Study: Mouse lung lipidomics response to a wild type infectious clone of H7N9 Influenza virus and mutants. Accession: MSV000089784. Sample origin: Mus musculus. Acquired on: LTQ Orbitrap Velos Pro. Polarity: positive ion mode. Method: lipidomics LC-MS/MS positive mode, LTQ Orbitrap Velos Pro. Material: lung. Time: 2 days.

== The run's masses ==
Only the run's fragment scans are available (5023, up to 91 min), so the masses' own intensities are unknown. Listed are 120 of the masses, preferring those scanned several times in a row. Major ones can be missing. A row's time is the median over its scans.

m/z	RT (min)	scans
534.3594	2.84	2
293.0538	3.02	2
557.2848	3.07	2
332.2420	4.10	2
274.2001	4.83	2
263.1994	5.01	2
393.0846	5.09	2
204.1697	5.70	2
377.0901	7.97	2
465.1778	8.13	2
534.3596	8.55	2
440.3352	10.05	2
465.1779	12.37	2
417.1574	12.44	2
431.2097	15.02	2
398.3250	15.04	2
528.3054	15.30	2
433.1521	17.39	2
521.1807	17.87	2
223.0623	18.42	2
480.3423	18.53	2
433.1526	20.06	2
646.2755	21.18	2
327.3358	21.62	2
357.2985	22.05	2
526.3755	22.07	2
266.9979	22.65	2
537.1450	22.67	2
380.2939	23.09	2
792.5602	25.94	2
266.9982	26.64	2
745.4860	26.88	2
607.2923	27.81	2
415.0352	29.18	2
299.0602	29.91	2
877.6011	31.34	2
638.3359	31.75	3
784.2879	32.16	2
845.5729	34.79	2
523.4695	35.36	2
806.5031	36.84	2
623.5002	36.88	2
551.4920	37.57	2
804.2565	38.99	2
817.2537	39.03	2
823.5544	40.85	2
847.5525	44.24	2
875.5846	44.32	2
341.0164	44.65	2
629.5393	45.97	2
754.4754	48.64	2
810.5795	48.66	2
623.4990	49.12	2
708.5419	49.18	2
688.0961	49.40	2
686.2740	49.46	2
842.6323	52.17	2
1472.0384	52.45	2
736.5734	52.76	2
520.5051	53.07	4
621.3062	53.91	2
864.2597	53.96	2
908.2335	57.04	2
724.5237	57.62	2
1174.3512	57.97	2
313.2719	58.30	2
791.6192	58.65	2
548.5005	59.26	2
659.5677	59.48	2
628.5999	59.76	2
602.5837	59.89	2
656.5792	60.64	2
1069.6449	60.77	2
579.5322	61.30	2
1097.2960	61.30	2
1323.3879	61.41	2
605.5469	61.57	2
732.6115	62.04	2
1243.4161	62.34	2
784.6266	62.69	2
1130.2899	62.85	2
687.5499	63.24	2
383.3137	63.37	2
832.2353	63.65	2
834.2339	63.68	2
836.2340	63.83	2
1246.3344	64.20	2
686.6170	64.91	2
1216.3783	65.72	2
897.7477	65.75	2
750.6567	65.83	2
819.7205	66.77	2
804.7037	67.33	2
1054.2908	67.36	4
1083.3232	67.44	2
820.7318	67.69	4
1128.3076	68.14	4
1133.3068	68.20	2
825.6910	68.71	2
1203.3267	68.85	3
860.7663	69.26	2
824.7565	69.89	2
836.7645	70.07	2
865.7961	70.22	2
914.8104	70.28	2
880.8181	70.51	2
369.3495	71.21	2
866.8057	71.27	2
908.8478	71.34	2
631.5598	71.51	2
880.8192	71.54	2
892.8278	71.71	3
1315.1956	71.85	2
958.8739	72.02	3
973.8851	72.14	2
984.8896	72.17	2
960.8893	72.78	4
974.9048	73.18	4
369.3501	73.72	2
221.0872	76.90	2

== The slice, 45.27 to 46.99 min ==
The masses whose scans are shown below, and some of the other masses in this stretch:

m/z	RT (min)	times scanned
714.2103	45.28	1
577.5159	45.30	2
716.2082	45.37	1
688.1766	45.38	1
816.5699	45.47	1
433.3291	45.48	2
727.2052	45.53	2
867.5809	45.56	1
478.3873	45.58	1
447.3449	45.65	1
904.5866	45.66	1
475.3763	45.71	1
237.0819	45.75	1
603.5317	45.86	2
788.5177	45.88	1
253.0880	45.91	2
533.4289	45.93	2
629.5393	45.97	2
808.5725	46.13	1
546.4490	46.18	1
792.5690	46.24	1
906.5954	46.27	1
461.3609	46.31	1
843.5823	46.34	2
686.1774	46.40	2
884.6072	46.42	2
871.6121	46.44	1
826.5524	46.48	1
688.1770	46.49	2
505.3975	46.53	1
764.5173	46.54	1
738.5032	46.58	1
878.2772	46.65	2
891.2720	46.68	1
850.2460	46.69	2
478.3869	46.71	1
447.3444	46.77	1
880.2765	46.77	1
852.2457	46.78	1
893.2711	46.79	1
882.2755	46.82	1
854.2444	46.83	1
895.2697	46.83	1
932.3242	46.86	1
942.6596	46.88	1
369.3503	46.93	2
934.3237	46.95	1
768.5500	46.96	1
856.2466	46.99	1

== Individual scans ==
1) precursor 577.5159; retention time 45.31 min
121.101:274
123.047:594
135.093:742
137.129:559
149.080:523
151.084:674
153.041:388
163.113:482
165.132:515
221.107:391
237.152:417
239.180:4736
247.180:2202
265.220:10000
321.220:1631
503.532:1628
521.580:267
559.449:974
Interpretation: The ion is C37H69O4+. This scan alone may not settle the call.

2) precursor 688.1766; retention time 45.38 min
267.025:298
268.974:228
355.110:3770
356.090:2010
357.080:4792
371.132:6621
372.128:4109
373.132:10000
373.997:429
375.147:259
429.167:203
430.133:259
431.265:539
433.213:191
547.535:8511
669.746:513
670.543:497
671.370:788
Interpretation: Likely siloxane background ion. This scan alone may not settle the call.

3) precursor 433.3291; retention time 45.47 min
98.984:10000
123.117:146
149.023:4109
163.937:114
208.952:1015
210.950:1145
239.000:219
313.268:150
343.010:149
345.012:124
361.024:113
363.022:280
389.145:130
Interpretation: Best ion formula, uncertain: C27H45O4+. Much of the strong signal is not assigned to this ion.

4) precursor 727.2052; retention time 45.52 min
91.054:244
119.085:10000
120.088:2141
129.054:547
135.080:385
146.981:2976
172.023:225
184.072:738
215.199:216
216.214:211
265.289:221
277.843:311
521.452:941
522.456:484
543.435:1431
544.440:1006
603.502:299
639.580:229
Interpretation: Low-mass fragments fit 129.054 C6H9O3+, 119.085 C9H11+.

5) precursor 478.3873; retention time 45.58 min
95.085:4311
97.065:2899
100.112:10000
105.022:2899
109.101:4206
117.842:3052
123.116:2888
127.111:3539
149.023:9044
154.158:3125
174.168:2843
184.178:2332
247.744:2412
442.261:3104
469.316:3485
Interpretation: Best ion formula, uncertain: C29H52NO4+.
Peak formulas, by exact mass: 95.085: C7H11+; 97.065: C6H9O+; 100.112: C6H14N+; 109.101: C8H13+; 123.116: C9H15+; 127.111: C8H15O+; 149.023: C8H5O3+; 154.158: C10H20N+

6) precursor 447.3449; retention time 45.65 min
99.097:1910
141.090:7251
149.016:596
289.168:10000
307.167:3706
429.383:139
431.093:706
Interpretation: C28H47O4+; most likely C28H46O4 as [M+H]+. No structure assigned. Much of the strong signal is not assigned to this ion.

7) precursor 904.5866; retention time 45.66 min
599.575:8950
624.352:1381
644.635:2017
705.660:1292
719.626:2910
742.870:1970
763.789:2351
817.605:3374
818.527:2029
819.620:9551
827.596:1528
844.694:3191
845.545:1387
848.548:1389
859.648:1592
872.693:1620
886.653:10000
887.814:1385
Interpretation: Best ion formula, uncertain: C47H87NO13P+.

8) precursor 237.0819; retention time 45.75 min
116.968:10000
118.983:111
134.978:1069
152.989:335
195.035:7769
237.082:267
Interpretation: Likely inorganic or metal-containing ion.

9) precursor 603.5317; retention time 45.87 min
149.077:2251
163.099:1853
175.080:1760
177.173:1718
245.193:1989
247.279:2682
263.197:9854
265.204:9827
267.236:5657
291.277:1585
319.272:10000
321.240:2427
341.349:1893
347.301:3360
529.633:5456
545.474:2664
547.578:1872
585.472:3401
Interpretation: Best ion formula, uncertain: C39H71O4+. Much of the strong signal is not assigned to this ion.

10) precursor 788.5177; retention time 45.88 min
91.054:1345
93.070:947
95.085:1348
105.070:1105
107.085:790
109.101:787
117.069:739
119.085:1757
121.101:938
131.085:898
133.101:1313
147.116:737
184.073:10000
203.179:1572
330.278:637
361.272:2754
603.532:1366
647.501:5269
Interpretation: The ion is C45H75NO8P+. Likely class: Glycerophospholipids.
Peak formulas, by exact mass: 91.054: C7H7+; 93.070: C7H9+; 95.085: C7H11+; 105.070: C8H9+; 107.085: C8H11+; 109.101: C8H13+; 117.069: C9H9+; 119.085: C9H11+; 121.101: C9H13+; 131.085: C10H11+; 133.101: C10H13+; 147.116: C11H15+; 184.073: C5H15NO4P+; 203.179: C15H23+; 330.278: C22H36NO+; 361.272: C23H37O3+; 603.532: C39H71O4+ loss of C6H4NO4P; 647.501: C43H67O4+ loss of C2H8NO4P

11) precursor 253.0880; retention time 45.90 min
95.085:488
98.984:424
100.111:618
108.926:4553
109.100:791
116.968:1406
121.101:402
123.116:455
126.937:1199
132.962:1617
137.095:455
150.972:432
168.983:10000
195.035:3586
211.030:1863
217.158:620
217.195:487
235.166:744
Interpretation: Low-mass fragments fit 109.100 C8H13+.

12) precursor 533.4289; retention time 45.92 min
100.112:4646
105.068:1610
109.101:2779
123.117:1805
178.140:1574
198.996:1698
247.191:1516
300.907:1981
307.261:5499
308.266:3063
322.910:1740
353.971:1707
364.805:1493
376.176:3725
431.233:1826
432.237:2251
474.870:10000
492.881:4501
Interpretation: Low-mass fragments fit 123.117 C9H15+, 109.101 C8H13+, 100.112 C6H14N+.

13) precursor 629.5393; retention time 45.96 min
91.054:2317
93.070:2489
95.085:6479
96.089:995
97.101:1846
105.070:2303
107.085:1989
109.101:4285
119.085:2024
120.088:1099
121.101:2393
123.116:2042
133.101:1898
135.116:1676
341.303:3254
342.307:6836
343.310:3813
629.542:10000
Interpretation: Low-mass fragments fit 135.116 C10H15+, 133.101 C10H13+, 123.116 C9H15+, 121.101 C9H13+, 119.085 C9H11+, 109.101 C8H13+, 107.085 C8H11+, 105.070 C8H9+, 97.101 C7H13+, 95.085 C7H11+, 93.070 C7H9+, 91.054 C7H7+. Possible markers: 91.054 (benzyl or tropylium).

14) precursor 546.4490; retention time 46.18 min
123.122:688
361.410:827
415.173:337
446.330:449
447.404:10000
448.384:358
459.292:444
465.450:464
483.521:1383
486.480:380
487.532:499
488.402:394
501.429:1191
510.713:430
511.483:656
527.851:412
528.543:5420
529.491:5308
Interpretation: Best ion formula, uncertain: C34H60NO4+. This scan alone may not settle the call.

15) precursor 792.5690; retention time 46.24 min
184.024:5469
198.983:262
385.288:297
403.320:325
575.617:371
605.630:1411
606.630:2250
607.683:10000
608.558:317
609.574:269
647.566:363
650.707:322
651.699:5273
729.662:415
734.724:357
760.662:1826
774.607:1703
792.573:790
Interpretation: Best ion formula, uncertain: C42H83NO10P+. Much of the strong signal is not assigned to this ion.

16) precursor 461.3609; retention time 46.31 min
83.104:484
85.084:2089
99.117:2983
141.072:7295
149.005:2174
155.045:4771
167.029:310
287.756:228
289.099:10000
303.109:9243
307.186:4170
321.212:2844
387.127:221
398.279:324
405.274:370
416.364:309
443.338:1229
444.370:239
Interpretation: Low-mass fragments fit 155.045 C6H7N2O3+, 99.117 C7H15+.

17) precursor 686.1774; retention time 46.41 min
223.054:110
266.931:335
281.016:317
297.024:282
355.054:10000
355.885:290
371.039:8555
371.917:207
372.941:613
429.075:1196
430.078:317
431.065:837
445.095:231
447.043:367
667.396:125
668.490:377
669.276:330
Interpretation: Likely siloxane background ion. This scan alone may not settle the call.

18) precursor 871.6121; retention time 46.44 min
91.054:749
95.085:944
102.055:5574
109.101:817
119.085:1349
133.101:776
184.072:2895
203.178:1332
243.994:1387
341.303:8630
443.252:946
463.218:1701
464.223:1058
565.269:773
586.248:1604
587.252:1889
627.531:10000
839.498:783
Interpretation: Low-mass fragments fit 133.101 C10H13+, 119.085 C9H11+, 109.101 C8H13+, 102.055 C4H8NO2+, 95.085 C7H11+, 91.054 C7H7+.

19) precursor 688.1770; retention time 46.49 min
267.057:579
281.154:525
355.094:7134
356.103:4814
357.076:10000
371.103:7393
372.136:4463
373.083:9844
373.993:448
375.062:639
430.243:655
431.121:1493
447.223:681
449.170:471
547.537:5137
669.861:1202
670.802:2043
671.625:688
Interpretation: Likely siloxane background ion. This scan alone may not settle the call.

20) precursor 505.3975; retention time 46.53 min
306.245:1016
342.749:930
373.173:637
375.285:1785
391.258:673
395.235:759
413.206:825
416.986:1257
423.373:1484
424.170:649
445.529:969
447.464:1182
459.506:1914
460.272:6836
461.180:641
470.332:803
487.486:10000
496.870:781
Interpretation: Best ion formula, uncertain: C30H53N2O4+. This scan alone may not settle the call. Much of the strong signal is not assigned to this ion.

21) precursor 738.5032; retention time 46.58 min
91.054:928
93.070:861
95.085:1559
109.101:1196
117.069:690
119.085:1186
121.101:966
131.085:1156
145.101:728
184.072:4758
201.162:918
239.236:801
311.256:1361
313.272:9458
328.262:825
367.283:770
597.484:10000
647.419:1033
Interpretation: The ion is C41H73NO8P+. Likely class: Glycerophospholipids.
Peak formulas, by exact mass: 91.054: C7H7+; 93.070: C7H9+; 95.085: C7H11+; 109.101: C8H13+; 117.069: C9H9+; 119.085: C9H11+; 121.101: C9H13+; 131.085: C10H11+; 145.101: C11H13+; 184.072: C5H15NO4P+; 201.162: C15H21+; 239.236: C16H31O+; 311.256: C19H35O3+; 313.272: C19H37O3+; 328.262: C22H34NO+; 367.283: C22H39O4+

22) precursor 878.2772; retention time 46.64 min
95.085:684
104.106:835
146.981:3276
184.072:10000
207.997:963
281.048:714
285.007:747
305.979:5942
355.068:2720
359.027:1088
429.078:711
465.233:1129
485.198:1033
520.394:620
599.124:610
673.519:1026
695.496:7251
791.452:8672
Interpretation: Low-mass fragments fit 104.106 C5H14NO+, 95.085 C7H11+.

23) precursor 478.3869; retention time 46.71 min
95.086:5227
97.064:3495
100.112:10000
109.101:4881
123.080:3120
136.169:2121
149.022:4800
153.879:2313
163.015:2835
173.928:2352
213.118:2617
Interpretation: Best ion formula, uncertain: C29H52NO4+.
Peak formulas, by exact mass: 95.086: C7H11+; 97.064: C6H9O+; 109.101: C8H13+; 123.080: C8H11O+; 149.022: C8H5O3+

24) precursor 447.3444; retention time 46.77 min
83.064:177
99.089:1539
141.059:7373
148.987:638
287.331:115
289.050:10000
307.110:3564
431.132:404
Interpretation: Best ion formula, uncertain: C28H47O4+. This scan alone may not settle the call. Much of the strong signal is not assigned to this ion.

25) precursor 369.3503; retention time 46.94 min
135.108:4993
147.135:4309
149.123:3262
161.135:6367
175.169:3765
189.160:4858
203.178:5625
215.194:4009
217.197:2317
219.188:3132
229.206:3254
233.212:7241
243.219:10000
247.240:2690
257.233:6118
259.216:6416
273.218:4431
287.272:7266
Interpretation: The ion is C27H45+. This scan alone may not settle the call. Much of the strong signal is not assigned to this ion.

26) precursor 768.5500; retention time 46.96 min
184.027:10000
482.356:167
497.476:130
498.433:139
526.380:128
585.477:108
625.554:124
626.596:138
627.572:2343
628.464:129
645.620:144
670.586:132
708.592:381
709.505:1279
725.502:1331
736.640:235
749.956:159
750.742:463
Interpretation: Best ion formula, uncertain: C43H79NO8P+.
Peak formulas, by exact mass: 184.027: C8H9O3P+•; 627.572: C42H75O3+ loss of CH4NO5P; 709.505: C40H72NO7P+•

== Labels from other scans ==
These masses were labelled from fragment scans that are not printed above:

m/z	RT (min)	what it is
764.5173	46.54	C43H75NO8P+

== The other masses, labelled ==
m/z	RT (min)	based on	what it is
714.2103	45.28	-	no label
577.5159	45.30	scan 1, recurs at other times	probably C37H69O4+ (perhaps background, or a peak's tail)
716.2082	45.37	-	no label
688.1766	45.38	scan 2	probably a siloxane background ion
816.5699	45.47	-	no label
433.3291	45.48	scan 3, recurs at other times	tentatively C27H45O4+ (the spectrum may be mixed) (perhaps background, or a peak's tail)
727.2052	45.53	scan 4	no label
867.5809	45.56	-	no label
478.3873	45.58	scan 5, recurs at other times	tentatively C29H52NO4+ (perhaps background, or a peak's tail)
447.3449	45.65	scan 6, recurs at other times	probably C28H46O4 [M+H]+ (the spectrum may be mixed) (perhaps background, or a peak's tail)
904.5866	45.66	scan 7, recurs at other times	tentatively C47H87NO13P+ (perhaps background, or a peak's tail)
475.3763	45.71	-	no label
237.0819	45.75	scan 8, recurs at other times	probably an inorganic or metal-containing ion (perhaps background, or a peak's tail)
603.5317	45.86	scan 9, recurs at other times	tentatively C39H71O4+ (the spectrum may be mixed) (perhaps background, or a peak's tail)
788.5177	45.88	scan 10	C45H75NO8P+
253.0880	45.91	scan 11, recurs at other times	no label (perhaps background, or a peak's tail)
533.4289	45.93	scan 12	no label
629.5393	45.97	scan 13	no label
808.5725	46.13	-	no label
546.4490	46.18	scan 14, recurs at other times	tentatively C34H60NO4+ (perhaps background, or a peak's tail)
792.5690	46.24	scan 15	tentatively C42H83NO10P+ (the spectrum may be mixed)
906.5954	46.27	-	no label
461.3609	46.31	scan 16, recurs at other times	no label (perhaps background, or a peak's tail)
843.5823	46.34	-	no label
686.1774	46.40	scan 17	probably a siloxane background ion
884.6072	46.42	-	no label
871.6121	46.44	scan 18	no label
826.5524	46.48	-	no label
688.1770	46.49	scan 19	probably a siloxane background ion
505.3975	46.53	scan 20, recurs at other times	tentatively C30H53N2O4+ (the spectrum may be mixed) (perhaps background, or a peak's tail)
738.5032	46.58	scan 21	C41H73NO8P+
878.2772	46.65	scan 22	no label
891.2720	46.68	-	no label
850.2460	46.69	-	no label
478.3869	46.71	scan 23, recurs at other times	tentatively C29H52NO4+ (perhaps background, or a peak's tail)
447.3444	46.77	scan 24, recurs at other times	tentatively C28H47O4+ (the spectrum may be mixed) (perhaps background, or a peak's tail)
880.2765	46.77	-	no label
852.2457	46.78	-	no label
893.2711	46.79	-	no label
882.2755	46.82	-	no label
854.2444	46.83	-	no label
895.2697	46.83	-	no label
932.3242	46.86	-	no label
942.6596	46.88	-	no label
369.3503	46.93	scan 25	probably C27H45+ (the spectrum may be mixed)
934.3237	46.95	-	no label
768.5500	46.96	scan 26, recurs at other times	tentatively C43H79NO8P+ (perhaps background, or a peak's tail)
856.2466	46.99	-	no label